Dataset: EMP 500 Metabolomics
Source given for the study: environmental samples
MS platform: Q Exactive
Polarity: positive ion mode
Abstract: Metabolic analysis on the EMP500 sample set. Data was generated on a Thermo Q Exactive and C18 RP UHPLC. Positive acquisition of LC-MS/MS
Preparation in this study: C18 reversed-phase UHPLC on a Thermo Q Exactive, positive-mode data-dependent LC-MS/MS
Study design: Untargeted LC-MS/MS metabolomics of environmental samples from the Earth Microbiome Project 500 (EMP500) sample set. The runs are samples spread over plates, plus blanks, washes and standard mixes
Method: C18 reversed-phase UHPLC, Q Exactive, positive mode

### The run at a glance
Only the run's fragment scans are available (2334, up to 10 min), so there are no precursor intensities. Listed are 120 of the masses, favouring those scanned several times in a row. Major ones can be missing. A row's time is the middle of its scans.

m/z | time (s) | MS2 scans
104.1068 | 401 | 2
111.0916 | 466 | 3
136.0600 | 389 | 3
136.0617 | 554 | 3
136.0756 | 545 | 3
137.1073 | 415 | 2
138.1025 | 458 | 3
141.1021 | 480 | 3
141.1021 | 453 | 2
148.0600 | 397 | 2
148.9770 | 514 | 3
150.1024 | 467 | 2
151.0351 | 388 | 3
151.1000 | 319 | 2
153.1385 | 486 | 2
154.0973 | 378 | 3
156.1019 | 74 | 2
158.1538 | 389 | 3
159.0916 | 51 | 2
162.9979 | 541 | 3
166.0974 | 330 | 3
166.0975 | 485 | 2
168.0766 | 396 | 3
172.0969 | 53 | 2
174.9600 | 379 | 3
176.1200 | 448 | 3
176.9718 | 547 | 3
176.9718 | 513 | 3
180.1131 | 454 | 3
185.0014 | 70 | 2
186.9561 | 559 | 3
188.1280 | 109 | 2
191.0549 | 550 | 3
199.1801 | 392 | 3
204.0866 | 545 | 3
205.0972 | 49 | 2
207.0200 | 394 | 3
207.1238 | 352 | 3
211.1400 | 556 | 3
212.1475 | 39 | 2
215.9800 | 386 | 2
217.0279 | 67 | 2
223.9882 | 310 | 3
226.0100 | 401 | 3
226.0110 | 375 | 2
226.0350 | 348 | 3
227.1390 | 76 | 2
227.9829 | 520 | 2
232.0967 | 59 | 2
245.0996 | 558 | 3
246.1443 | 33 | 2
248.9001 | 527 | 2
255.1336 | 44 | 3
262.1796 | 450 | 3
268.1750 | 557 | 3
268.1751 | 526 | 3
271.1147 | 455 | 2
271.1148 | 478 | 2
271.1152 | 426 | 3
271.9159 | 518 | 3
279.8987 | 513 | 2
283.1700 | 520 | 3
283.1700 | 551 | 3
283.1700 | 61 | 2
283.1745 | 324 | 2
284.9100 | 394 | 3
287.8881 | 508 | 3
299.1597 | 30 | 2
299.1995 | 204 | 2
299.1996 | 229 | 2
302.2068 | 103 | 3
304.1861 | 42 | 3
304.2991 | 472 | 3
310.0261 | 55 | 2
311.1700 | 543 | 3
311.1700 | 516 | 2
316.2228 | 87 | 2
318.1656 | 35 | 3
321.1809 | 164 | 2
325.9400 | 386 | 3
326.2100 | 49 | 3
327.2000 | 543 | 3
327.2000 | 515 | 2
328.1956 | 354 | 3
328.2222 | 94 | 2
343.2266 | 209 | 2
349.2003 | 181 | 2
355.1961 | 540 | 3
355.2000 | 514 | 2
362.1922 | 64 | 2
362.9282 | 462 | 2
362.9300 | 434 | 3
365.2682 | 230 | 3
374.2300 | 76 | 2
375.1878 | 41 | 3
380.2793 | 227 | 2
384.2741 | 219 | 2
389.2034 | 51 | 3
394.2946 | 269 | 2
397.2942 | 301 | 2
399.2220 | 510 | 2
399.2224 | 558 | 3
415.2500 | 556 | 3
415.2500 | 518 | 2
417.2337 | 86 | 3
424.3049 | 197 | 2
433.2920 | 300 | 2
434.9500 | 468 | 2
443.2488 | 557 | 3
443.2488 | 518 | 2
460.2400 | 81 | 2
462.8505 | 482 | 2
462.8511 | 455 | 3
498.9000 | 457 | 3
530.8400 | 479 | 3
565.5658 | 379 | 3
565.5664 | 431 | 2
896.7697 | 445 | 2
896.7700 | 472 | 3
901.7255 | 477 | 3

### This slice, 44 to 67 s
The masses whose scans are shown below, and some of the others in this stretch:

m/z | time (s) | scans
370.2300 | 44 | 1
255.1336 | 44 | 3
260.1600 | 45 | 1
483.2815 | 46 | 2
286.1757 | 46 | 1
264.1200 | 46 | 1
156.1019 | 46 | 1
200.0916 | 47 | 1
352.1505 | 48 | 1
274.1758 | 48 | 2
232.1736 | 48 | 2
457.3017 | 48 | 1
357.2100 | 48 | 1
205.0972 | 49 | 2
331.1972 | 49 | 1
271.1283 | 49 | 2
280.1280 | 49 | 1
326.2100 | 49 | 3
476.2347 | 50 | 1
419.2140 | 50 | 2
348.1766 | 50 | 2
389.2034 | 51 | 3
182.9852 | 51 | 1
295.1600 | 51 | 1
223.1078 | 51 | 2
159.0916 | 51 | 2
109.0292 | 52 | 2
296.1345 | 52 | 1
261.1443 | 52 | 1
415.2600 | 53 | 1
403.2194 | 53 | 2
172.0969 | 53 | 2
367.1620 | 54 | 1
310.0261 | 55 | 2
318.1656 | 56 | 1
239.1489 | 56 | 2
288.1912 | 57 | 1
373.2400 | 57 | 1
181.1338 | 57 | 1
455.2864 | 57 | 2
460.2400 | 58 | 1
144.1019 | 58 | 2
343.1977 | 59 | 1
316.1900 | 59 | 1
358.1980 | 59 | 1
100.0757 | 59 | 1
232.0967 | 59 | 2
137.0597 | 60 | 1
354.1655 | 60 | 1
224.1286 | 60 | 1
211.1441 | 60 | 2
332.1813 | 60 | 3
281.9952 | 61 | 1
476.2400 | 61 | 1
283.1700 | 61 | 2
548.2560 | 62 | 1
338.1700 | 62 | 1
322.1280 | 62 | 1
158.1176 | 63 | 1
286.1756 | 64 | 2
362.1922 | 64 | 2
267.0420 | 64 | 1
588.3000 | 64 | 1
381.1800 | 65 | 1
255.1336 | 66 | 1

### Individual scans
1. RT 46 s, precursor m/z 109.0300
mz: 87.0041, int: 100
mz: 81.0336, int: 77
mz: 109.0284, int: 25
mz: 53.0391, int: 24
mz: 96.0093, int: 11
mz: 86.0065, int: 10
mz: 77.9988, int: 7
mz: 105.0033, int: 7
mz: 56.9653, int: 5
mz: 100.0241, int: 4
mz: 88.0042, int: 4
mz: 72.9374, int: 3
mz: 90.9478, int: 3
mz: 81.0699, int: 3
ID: Ion C6H5O2+, likely [M+H]+ of C6H4O2; structure open.

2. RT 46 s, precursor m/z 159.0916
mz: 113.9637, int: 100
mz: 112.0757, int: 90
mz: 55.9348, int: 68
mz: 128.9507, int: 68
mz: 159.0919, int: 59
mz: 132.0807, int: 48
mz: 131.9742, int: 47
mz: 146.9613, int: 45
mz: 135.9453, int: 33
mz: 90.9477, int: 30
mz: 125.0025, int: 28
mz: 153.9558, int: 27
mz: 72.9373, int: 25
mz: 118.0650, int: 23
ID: Ion formula probably C10H11N2+. Much of the strong signal is not assigned to this ion.

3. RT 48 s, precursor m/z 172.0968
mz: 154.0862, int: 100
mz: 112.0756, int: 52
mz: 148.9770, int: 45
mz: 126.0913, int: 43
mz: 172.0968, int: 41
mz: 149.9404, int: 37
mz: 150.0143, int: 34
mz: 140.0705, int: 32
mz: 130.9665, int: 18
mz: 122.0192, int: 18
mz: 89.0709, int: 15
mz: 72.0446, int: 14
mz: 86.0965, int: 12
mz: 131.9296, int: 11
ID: Ion C8H14NO3+, likely [M+H]+ of C8H13NO3; structure open. (p = 0.78).
Peak formulas, by exact mass: m/z 172.0968 precursor; m/z 154.0862 C8H12NO2+ (H2O lost); m/z 140.0705 C7H10NO2+ (CH4O lost); m/z 126.0913 C7H12NO+ (CH2O2 lost); m/z 112.0756 C6H10NO+ (C2H4O2 lost); m/z 86.0965 C5H12N+ (C3H2O3 lost); m/z 72.0446 C3H6NO+ (C5H8O2 lost)

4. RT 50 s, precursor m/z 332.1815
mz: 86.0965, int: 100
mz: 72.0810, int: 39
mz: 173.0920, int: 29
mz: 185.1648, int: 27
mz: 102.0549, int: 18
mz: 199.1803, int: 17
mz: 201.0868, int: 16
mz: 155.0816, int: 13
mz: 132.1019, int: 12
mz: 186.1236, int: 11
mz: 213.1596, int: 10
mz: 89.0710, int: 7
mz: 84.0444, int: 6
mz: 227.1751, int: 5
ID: Ion C14H26N3O6+, likely [M+H]+ of C14H25N3O6; structure open. (p = 0.90).
Peak formulas, by exact mass: m/z 227.1751 C12H23N2O2+ (C2H3NO4 lost); m/z 213.1596 C11H21N2O2+ (C3H5NO4 lost); m/z 201.0868 C8H13N2O4+ (C6H13NO2 lost); m/z 199.1803 C11H23N2O+ (C3H3NO5 lost); m/z 186.1236 C8H16N3O2+ (C6H10O4 lost); m/z 185.1648 C10H21N2O+ (C4H5NO5 lost); m/z 173.0920 C7H13N2O3+ (C7H13NO3 lost); m/z 155.0816 C7H11N2O2+ (C7H15NO4 lost); m/z 132.1019 C6H14NO2+; m/z 102.0549 C4H8NO2+; m/z 89.0710 C3H9N2O+; m/z 86.0965 C5H12N+; m/z 84.0444 C4H6NO+; m/z 72.0810 C4H10N+

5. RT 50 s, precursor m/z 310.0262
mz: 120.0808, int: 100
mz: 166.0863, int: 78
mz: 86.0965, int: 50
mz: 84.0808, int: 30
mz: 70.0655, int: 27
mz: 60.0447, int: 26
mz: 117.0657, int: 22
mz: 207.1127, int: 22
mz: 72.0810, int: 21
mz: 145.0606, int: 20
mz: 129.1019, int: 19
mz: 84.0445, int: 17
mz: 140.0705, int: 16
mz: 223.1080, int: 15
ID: By mass alone: 86.0965 C5H12N+, 84.0808 C5H10N+, 84.0445 C4H6NO+, 72.0810 C4H10N+, 70.0655 C4H8N+, 60.0447 C2H6NO+. Often a marker: 86.0965 (leucine or isoleucine immonium), 84.0808 (lysine or pipecolate immonium), 84.0445 (glutamate or glutamine fragment); isomers are possible.

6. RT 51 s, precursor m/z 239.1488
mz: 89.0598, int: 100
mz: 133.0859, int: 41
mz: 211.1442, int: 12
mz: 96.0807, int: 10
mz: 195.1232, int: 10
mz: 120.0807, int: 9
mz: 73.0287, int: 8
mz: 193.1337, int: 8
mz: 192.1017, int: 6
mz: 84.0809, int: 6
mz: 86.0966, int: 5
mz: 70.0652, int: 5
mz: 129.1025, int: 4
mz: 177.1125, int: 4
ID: [M+H]+ of C10H22O6; probably pentaethylene glycol, OCCOCCOCCOCCOCCO or a near isomer. (p = 0.70). Class: Organooxygen compounds.
Peak formulas, by exact mass: m/z 195.1232 C8H19O5+ (C2H4O lost); m/z 177.1125 C8H17O4+ (C2H6O2 lost); m/z 133.0859 C6H13O3+ (C4H10O3 lost); m/z 89.0598 C4H9O2+ (C6H14O4 lost); m/z 73.0287 C3H5O2+
Candidates for C10H22O6 [M+H]+, with the chance of each: 0.49 pentaethylene glycol, OCCOCCOCCOCCOCCO; 0.04 2-[2-[1-[2-(2-hydroxyethoxy)ethoxy]ethoxy]ethoxy]ethanol, CC(OCCOCCO)OCCOCCO; 0.04 4-[2-[2-(2-hydroxyethoxy)ethoxy]ethoxy]butane-1,3-diol, OCCOCCOCCOCC(O)CCO; 0.43 other

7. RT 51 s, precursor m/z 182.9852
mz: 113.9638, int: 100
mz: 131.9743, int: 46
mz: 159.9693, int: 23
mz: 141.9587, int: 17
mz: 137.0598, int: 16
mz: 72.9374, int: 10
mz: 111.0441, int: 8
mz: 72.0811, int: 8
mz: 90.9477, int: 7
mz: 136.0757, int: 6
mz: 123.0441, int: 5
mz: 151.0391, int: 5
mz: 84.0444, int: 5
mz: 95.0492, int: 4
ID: Reads as inorganic or metal-containing ion. (p = 0.80)

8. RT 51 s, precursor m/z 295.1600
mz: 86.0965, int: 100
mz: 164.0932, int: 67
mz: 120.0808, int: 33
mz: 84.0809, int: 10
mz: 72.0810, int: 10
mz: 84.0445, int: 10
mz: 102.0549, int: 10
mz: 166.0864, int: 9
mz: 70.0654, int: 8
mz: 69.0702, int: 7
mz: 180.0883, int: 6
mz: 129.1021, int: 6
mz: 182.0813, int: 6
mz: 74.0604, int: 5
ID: By mass alone: 120.0808 C8H10N+, 102.0549 C4H8NO2+, 86.0965 C5H12N+, 84.0809 C5H10N+, 84.0445 C4H6NO+, 74.0604 C3H8NO+, 72.0810 C4H10N+, 70.0654 C4H8N+, 69.0702 C5H9+. Often a marker: 120.0808 (phenylalanine immonium), 86.0965 (leucine or isoleucine immonium); isomers are possible.

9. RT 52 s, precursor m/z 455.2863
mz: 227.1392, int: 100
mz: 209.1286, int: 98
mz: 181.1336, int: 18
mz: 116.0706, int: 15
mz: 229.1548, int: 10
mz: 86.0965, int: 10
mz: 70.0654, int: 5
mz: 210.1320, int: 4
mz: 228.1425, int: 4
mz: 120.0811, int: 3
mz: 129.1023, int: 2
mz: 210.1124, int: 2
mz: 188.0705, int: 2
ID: By mass alone: 116.0706 C5H10NO2+, 86.0965 C5H12N+, 70.0654 C4H8N+. Ranked ion formulas (unconfirmed): C22H39N4O6+ 0.39.

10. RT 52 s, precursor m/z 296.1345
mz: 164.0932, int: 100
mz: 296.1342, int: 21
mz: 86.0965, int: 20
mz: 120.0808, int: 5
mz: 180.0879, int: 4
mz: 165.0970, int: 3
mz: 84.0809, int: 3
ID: [M+H]+ of C12H17N5O4; a weak lead is N6,N6-Dimethyladenosine, CN(C)c1ncnc2c1ncn2C1OC(CO)C(O)C1O or something close to it. (p = 0.64). Class: Purine nucleosides.
Peak formulas, by exact mass: m/z 296.1342 precursor; m/z 164.0932 C7H10N5+ (C5H8O4 lost); m/z 120.0808 C8H10N+ (C4H8N4O4 lost); m/z 86.0965 C5H12N+

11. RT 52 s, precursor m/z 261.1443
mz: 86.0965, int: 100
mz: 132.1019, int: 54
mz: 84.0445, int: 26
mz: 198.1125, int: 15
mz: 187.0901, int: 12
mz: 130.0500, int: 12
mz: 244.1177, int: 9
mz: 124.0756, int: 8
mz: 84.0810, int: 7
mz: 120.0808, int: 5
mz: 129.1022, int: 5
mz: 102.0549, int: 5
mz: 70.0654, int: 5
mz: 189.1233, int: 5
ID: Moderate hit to gamma-Glutamylleucine, CC(C)CC(N=C(O)CCC(N)C(=O)O)C(=O)O; C11H20N2O5 as [M+H]+. The formula is firmer than the structure. Belongs to Organic acids and derivatives / Carboxylic acids and derivatives.
Peak formulas, by exact mass: m/z 244.1177 C11H18NO5+ (NH3 lost); m/z 198.1125 C10H16NO3+ (CH5NO2 lost); m/z 132.1019 C6H14NO2+ (C5H7NO3 lost); m/z 130.0500 C5H8NO3+ (C6H13NO2 lost); m/z 102.0549 C4H8NO2+ (C7H13NO3 lost); m/z 86.0965 C5H12N+ (C6H9NO5 lost); m/z 84.0445 C4H6NO+ (C7H15NO4 lost)

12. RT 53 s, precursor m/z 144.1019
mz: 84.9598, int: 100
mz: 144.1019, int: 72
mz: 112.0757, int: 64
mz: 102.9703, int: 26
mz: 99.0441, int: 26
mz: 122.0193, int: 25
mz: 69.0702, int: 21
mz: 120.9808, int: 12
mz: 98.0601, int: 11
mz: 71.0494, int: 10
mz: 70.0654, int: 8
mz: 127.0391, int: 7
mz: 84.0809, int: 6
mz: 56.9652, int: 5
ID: Ion formula probably C7H14NO2+.

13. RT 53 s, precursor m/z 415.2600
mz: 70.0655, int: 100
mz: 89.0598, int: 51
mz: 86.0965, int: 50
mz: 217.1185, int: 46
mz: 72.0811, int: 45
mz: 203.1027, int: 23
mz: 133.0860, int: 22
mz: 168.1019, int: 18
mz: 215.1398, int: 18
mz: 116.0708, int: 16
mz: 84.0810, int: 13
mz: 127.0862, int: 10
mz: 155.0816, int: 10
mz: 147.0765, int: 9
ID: By mass alone: 155.0816 C7H11N2O2+, 147.0765 C5H11N2O3+, 133.0860 C6H13O3+, 116.0708 C5H10NO2+, 89.0598 C4H9O2+, 86.0965 C5H12N+, 84.0810 C5H10N+, 72.0811 C4H10N+, 70.0655 C4H8N+. Often a marker: 133.0860 (polyethylene glycol unit), 89.0598 (polyethylene glycol unit), 86.0965 (leucine or isoleucine immonium); isomers are possible.

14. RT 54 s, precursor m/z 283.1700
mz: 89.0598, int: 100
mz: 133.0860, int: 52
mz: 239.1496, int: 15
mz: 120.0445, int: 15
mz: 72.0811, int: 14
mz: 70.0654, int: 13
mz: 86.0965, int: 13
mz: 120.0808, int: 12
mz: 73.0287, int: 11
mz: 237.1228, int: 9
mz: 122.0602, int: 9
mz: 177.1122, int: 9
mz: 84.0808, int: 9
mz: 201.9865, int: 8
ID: By mass alone: 133.0860 C6H13O3+, 120.0808 C8H10N+, 89.0598 C4H9O2+, 86.0965 C5H12N+, 84.0808 C5H10N+, 73.0287 C3H5O2+, 72.0811 C4H10N+, 70.0654 C4H8N+. Often a marker: 133.0860 (polyethylene glycol unit), 89.0598 (polyethylene glycol unit); isomers are possible.

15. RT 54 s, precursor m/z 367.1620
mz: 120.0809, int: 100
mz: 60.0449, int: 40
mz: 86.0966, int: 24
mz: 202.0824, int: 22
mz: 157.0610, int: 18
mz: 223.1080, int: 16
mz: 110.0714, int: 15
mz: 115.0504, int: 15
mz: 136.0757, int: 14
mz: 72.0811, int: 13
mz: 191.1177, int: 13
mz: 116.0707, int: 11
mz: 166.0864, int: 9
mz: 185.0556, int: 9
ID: Ion formula probably C16H23N4O6+. This scan alone may not settle the call. (p = 0.58).
Peak formulas, by exact mass: m/z 223.1080 C11H15N2O3+ (C5H8N2O3 lost); m/z 202.0824 C7H12N3O4+ (C9H11NO2 lost); m/z 191.1177 C11H15N2O+ (C5H8N2O5 lost); m/z 185.0556 C7H9N2O4+ (C9H14N2O2 lost); m/z 166.0864 C9H12NO2+; m/z 157.0610 C6H9N2O3+; m/z 136.0757 C8H10NO+; m/z 120.0809 C8H10N+; m/z 116.0707 C5H10NO2+; m/z 115.0504 C4H7N2O2+; m/z 110.0714 C5H8N3+; m/z 86.0966 C5H12N+; m/z 72.0811 C4H10N+; m/z 60.0449 C2H6NO+
Candidates for C16H22N4O6 [M+H]+, with the chance of each: 0.25 Asn-Ser-Phe, NC(=O)CC(N)C(=O)NC(CO)C(=O)NC(Cc1ccccc1)C(=O)O; 0.03 Ser-Asn-Phe, NC(=O)CC(NC(=O)C(N)CO)C(=O)NC(Cc1ccccc1)C(=O)O; 0.72 other

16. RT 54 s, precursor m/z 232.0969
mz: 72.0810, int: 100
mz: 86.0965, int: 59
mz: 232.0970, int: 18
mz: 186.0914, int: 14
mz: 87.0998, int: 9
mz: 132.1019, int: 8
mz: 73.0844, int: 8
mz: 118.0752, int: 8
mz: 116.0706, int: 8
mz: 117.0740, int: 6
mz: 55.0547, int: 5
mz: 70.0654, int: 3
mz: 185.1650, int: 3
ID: Ion formula C13H14NO3+; adduct and structure open. This scan alone may not settle the call.

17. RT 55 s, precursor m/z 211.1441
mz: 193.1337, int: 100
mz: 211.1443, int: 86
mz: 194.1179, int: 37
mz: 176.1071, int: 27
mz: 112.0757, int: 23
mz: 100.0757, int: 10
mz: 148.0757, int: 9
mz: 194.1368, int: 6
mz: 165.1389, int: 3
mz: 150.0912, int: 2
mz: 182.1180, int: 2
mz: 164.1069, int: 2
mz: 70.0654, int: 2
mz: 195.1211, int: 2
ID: Ion formula C11H19N2O2+; adduct and structure open. (p = 1.00).
Peak formulas, by exact mass: m/z 211.1443 precursor; m/z 194.1179 C11H16NO2+ (NH3 lost); m/z 193.1337 C11H17N2O+ (H2O lost); m/z 176.1071 C11H14NO+ (H2O + NH3 lost); m/z 148.0757 C9H10NO+; m/z 112.0757 C6H10NO+ (C5H9NO lost); m/z 100.0757 C5H10NO+ (C6H9NO lost)

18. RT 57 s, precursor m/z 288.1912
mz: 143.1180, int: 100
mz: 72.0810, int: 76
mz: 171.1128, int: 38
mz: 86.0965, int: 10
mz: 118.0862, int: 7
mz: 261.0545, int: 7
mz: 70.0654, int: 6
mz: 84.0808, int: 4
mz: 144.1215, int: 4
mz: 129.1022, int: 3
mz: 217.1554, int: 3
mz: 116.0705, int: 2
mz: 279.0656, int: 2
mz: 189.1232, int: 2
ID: Ion C13H26N3O4+, likely [M+H]+ of C13H25N3O4; structure open. (p = 0.97).
Peak formulas, by exact mass: m/z 171.1128 C8H15N2O2+ (C5H11NO2 lost); m/z 143.1180 C7H15N2O+ (C6H11NO3 lost); m/z 118.0862 C5H12NO2+ (C8H14N2O2 lost); m/z 86.0965 C5H12N+; m/z 84.0808 C5H10N+; m/z 72.0810 C4H10N+; m/z 70.0654 C4H8N+
Candidates for C13H25N3O4 [M+H]+, with the chance of each: 0.35 Ala-Val-Val, CC(N)C(=O)NC(C(=O)NC(C(=O)O)C(C)C)C(C)C; 0.04 Val-Ala-Val, CC(NC(=O)C(N)C(C)C)C(=O)NC(C(=O)O)C(C)C; 0.61 other

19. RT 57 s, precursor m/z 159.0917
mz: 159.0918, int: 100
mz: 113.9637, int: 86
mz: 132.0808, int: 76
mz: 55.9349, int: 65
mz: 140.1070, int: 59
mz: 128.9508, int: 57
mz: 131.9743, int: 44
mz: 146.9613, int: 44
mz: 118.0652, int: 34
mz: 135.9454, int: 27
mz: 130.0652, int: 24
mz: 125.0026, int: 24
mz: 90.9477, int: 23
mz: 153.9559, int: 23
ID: Ion formula probably C10H11N2+. Much of the strong signal is not assigned to this ion.

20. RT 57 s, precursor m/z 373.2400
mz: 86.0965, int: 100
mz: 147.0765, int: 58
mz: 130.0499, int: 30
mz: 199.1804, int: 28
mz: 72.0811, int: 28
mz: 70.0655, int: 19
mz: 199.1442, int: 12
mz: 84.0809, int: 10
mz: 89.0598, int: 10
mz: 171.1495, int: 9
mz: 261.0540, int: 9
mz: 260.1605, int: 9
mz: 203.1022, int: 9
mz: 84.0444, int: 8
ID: By mass alone: 171.1495 C9H19N2O+, 147.0765 C5H11N2O3+, 130.0499 C5H8NO3+, 89.0598 C4H9O2+, 86.0965 C5H12N+, 84.0809 C5H10N+, 84.0444 C4H6NO+, 72.0811 C4H10N+, 70.0655 C4H8N+. Often a marker: 86.0965 (leucine or isoleucine immonium), 70.0655 (proline immonium); isomers are possible.

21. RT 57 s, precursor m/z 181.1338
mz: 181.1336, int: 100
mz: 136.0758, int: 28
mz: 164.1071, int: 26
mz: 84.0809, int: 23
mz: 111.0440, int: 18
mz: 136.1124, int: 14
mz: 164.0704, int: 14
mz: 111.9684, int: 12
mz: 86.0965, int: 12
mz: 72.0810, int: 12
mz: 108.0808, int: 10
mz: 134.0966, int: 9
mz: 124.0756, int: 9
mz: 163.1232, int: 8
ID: Ion formula C10H17N2O+; adduct and structure open. (p = 0.99).
Peak formulas, by exact mass: m/z 181.1336 precursor; m/z 164.1071 C10H14NO+ (NH3 lost); m/z 163.1232 C10H15N2+ (H2O lost); m/z 136.1124 C9H14N+ (CH3NO lost); m/z 136.0758 C8H10NO+ (C2H7N lost); m/z 134.0966 C9H12N+ (CH5NO lost); m/z 124.0756 C7H10NO+ (C3H7N lost); m/z 108.0808 C7H10N+ (C3H7NO lost); m/z 86.0965 C5H12N+ (C5H5NO lost); m/z 84.0809 C5H10N+ (C5H7NO lost); m/z 72.0810 C4H10N+ (C6H7NO lost)

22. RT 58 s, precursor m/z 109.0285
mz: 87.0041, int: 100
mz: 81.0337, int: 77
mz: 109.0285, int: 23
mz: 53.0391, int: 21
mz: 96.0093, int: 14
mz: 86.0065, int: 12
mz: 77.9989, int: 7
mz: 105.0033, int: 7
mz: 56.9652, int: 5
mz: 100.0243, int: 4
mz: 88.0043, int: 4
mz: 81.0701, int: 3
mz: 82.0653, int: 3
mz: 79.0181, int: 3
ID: Ion formula C6H5O2+; adduct and structure open. Much of the strong signal is not assigned to this ion.

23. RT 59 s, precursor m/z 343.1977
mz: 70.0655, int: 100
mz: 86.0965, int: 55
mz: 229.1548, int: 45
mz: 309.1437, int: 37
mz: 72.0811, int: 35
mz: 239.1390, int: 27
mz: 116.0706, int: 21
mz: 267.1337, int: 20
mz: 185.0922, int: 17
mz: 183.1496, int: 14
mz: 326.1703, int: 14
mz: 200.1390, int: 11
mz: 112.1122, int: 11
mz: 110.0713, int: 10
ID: Ion C15H27N4O5+, likely [M+H]+ of C15H26N4O5; structure open. (p = 0.91).
Peak formulas, by exact mass: m/z 326.1703 C15H24N3O5+ (NH3 lost); m/z 267.1337 C13H19N2O4+ (C2H8N2O lost); m/z 239.1390 C12H19N2O3+ (C3H8N2O2 lost); m/z 229.1548 C11H21N2O3+ (C4H6N2O2 lost); m/z 200.1390 C9H18N3O2+ (C6H9NO3 lost); m/z 185.0922 C8H13N2O3+ (C7H14N2O2 lost); m/z 183.1496 C10H19N2O+ (C5H8N2O4 lost); m/z 116.0706 C5H10NO2+; m/z 112.1122 C7H14N+; m/z 110.0713 C5H8N3+; m/z 86.0965 C5H12N+; m/z 72.0811 C4H10N+; m/z 70.0655 C4H8N+

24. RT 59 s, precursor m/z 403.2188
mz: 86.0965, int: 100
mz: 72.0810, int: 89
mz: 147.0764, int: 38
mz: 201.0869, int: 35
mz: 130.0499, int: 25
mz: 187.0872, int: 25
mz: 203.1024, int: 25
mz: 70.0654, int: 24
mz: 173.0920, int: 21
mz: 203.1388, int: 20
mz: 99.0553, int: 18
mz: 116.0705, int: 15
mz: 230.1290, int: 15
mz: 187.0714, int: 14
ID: Ion C17H31N4O7+, likely [M+H]+ of C17H30N4O7; structure open. (p = 0.93).
Peak formulas, by exact mass: m/z 230.1290 C15H18O2+•; m/z 203.1388 C9H19N2O3+; m/z 203.1024 C8H15N2O4+; m/z 201.0869 C8H13N2O4+; m/z 187.0872 C11H11N2O+; m/z 187.0714 C7H11N2O4+; m/z 173.0920 C7H13N2O3+; m/z 147.0764 C5H11N2O3+; m/z 130.0499 C5H8NO3+; m/z 116.0705 C5H10NO2+; m/z 99.0553 C4H7N2O+; m/z 86.0965 C5H12N+; m/z 72.0810 C4H10N+; m/z 70.0654 C4H8N+

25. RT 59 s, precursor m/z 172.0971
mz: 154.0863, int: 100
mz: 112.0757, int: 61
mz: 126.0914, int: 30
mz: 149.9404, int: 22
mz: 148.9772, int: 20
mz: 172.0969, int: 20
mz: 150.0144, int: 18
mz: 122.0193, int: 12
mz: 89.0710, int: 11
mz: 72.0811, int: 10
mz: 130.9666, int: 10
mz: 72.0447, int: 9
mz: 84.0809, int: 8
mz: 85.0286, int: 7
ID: Ion formula C8H14NO3+; adduct and structure open. (p = 0.93).
Peak formulas, by exact mass: m/z 172.0969 precursor; m/z 154.0863 C8H12NO2+ (H2O lost); m/z 126.0914 C7H12NO+ (CH2O2 lost); m/z 112.0757 C6H10NO+ (C2H4O2 lost); m/z 85.0286 C4H5O2+ (C4H9NO lost); m/z 84.0809 C5H10N+ (C3H4O3 lost); m/z 72.0811 C4H10N+ (C4H4O3 lost); m/z 72.0447 C3H6NO+ (C5H8O2 lost)

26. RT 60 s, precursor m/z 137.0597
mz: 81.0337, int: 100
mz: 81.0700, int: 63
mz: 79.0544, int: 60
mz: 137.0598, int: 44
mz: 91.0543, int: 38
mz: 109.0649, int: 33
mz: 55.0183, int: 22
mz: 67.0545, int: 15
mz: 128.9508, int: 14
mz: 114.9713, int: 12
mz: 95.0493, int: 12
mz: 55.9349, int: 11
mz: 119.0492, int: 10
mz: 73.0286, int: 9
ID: Ion formula C8H9O2+; adduct and structure open. (p = 1.00).
Peak formulas, by exact mass: m/z 137.0598 precursor; m/z 119.0492 C8H7O+ (H2O lost); m/z 109.0649 C7H9O+ (CO lost); m/z 95.0493 C6H7O+ (C2H2O lost); m/z 91.0543 C7H7+ (CH2O2 lost); m/z 81.0700 C6H9+ (C2O2 lost); m/z 81.0337 C5H5O+ (C3H4O lost); m/z 79.0544 C6H7+ (C2H2O2 lost); m/z 73.0286 C3H5O2+ (C5H4 lost); m/z 67.0545 C5H7+ (C3H2O2 lost); m/z 55.0183 C3H3O+ (C5H6O lost)

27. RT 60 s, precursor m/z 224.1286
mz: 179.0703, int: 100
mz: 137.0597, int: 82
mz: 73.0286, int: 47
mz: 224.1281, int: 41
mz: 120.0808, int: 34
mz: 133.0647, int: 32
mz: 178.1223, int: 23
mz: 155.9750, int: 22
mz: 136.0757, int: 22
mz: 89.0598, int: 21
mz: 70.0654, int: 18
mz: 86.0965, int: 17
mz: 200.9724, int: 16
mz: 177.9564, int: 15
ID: Ion formula C12H18NO3+; adduct and structure open. (p = 0.91).
Peak formulas, by exact mass: m/z 224.1281 precursor; m/z 179.0703 C10H11O3+ (C2H7N lost); m/z 178.1223 C11H16NO+ (CH2O2 lost); m/z 137.0597 C8H9O2+ (C4H9NO lost); m/z 136.0757 C8H10NO+ (C4H8O2 lost); m/z 133.0647 C9H9O+ (C3H9NO2 lost); m/z 120.0808 C8H10N+ (C4H8O3 lost); m/z 86.0965 C5H12N+ (C7H6O3 lost); m/z 73.0286 C3H5O2+ (C9H13NO lost); m/z 70.0654 C4H8N+ (C8H10O3 lost)

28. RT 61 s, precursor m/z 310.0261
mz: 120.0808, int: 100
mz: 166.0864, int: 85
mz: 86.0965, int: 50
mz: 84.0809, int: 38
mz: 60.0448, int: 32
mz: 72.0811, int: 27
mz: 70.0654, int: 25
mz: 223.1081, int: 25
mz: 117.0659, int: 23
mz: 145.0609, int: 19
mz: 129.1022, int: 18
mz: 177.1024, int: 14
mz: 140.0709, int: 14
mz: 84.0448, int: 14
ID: By mass alone: 86.0965 C5H12N+, 84.0809 C5H10N+, 84.0448 C4H6NO+, 72.0811 C4H10N+, 70.0654 C4H8N+, 60.0448 C2H6NO+. Often a marker: 86.0965 (leucine or isoleucine immonium), 84.0809 (lysine or pipecolate immonium), 70.0654 (proline immonium); isomers are possible.

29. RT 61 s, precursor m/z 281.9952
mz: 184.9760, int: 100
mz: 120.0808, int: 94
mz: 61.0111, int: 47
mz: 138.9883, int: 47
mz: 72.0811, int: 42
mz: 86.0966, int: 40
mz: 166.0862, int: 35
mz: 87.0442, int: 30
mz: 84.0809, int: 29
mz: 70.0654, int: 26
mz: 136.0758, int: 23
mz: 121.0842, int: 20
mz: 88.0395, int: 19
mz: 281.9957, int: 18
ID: By mass alone: 72.0811 C4H10N+, 70.0654 C4H8N+. Often a marker: 70.0654 (proline immonium); isomers are possible.

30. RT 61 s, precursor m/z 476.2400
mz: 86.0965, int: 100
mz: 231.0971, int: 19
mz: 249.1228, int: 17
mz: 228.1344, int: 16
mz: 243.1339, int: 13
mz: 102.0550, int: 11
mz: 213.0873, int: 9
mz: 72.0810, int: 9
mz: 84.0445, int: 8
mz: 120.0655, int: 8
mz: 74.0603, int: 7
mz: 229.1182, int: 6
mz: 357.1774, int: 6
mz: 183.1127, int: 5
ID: By mass alone: 120.0655 C4H10NO3+, 102.0550 C4H8NO2+, 86.0965 C5H12N+, 84.0445 C4H6NO+, 74.0603 C3H8NO+, 72.0810 C4H10N+. Often a marker: 86.0965 (leucine or isoleucine immonium); isomers are possible.

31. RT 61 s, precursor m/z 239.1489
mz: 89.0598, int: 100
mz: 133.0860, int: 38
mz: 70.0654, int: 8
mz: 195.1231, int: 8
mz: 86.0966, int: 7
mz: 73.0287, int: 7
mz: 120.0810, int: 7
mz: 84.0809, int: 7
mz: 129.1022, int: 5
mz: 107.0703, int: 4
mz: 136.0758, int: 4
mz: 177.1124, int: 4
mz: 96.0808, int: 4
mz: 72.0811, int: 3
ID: [M+H]+ of C10H22O6; best candidate, uncertain: pentaethylene glycol, OCCOCCOCCOCCOCCO. (p = 0.62). Class: Organooxygen compounds.
Peak formulas, by exact mass: m/z 195.1231 C8H19O5+ (C2H4O lost); m/z 133.0860 C6H13O3+ (C4H10O3 lost); m/z 107.0703 C4H11O3+ (C6H12O3 lost); m/z 89.0598 C4H9O2+ (C6H14O4 lost); m/z 73.0287 C3H5O2+
Candidates for C10H22O6 [M+H]+, with the chance of each: 0.62 pentaethylene glycol, OCCOCCOCCOCCOCCO; 0.38 other

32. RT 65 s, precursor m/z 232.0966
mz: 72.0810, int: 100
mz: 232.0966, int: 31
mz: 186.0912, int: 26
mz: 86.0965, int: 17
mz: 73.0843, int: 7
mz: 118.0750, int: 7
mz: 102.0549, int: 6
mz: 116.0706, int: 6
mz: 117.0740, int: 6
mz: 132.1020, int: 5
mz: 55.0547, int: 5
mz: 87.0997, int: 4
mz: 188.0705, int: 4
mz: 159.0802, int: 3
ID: Ion formula C13H14NO3+; adduct and structure open.

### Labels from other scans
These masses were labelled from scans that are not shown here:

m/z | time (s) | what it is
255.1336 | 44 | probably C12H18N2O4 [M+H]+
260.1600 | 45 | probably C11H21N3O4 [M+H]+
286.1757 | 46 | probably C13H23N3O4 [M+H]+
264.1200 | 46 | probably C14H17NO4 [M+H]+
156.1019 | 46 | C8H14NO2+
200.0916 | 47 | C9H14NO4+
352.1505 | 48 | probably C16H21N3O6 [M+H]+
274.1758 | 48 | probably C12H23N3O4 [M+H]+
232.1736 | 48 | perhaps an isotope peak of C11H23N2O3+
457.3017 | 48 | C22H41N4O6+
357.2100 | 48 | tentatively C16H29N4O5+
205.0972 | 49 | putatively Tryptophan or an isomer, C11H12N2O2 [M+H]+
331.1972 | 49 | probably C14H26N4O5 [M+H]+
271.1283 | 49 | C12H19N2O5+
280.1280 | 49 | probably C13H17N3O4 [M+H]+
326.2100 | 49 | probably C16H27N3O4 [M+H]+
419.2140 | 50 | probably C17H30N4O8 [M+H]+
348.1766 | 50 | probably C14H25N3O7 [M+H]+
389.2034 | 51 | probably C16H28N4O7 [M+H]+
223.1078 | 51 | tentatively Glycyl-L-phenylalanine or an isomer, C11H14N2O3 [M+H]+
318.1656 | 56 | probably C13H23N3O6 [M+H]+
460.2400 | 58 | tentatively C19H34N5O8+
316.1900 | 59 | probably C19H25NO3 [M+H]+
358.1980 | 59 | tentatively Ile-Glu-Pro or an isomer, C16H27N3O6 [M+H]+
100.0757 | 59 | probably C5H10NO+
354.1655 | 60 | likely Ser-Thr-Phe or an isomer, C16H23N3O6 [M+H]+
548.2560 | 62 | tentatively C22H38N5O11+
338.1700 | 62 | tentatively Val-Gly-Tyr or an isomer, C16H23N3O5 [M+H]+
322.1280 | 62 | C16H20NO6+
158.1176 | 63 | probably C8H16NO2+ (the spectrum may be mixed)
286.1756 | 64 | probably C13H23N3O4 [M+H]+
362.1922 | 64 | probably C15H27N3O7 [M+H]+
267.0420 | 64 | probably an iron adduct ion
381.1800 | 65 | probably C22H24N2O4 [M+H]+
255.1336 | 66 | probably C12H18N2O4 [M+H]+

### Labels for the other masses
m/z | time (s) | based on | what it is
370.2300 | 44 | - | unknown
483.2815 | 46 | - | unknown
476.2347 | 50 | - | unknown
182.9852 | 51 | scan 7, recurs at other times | probably an inorganic or metal-containing ion (perhaps background, or a peak's tail)
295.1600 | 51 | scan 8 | unknown
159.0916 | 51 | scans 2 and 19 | tentatively C10H11N2+ (the spectrum may be mixed)
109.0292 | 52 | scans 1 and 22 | probably C6H4O2 [M+H]+
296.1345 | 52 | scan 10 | tentatively N6,N6-Dimethyladenosine or an isomer, C12H17N5O4 [M+H]+
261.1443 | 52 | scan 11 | tentatively gamma-Glutamylleucine or an isomer, C11H20N2O5 [M+H]+
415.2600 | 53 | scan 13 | unknown
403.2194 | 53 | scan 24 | probably C17H30N4O7 [M+H]+
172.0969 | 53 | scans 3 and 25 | probably C8H13NO3 [M+H]+
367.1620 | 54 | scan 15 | tentatively C16H23N4O6+
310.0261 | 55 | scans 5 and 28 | unknown
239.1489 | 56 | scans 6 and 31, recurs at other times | likely pentaethylene glycol or an isomer, C10H22O6 [M+H]+, usually a lab contaminant (perhaps background, or a peak's tail)
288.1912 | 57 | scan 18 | probably C13H25N3O4 [M+H]+
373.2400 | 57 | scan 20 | unknown
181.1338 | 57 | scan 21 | C10H17N2O+
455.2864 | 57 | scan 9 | unknown
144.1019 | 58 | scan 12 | tentatively C7H14NO2+
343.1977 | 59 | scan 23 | probably C15H26N4O5 [M+H]+
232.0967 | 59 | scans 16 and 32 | probably C13H14NO3+
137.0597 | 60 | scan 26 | C8H9O2+
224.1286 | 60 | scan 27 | C12H18NO3+
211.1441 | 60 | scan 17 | C11H19N2O2+
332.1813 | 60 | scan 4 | probably C14H25N3O6 [M+H]+
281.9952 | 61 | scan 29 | unknown
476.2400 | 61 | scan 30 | unknown
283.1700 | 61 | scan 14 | unknown
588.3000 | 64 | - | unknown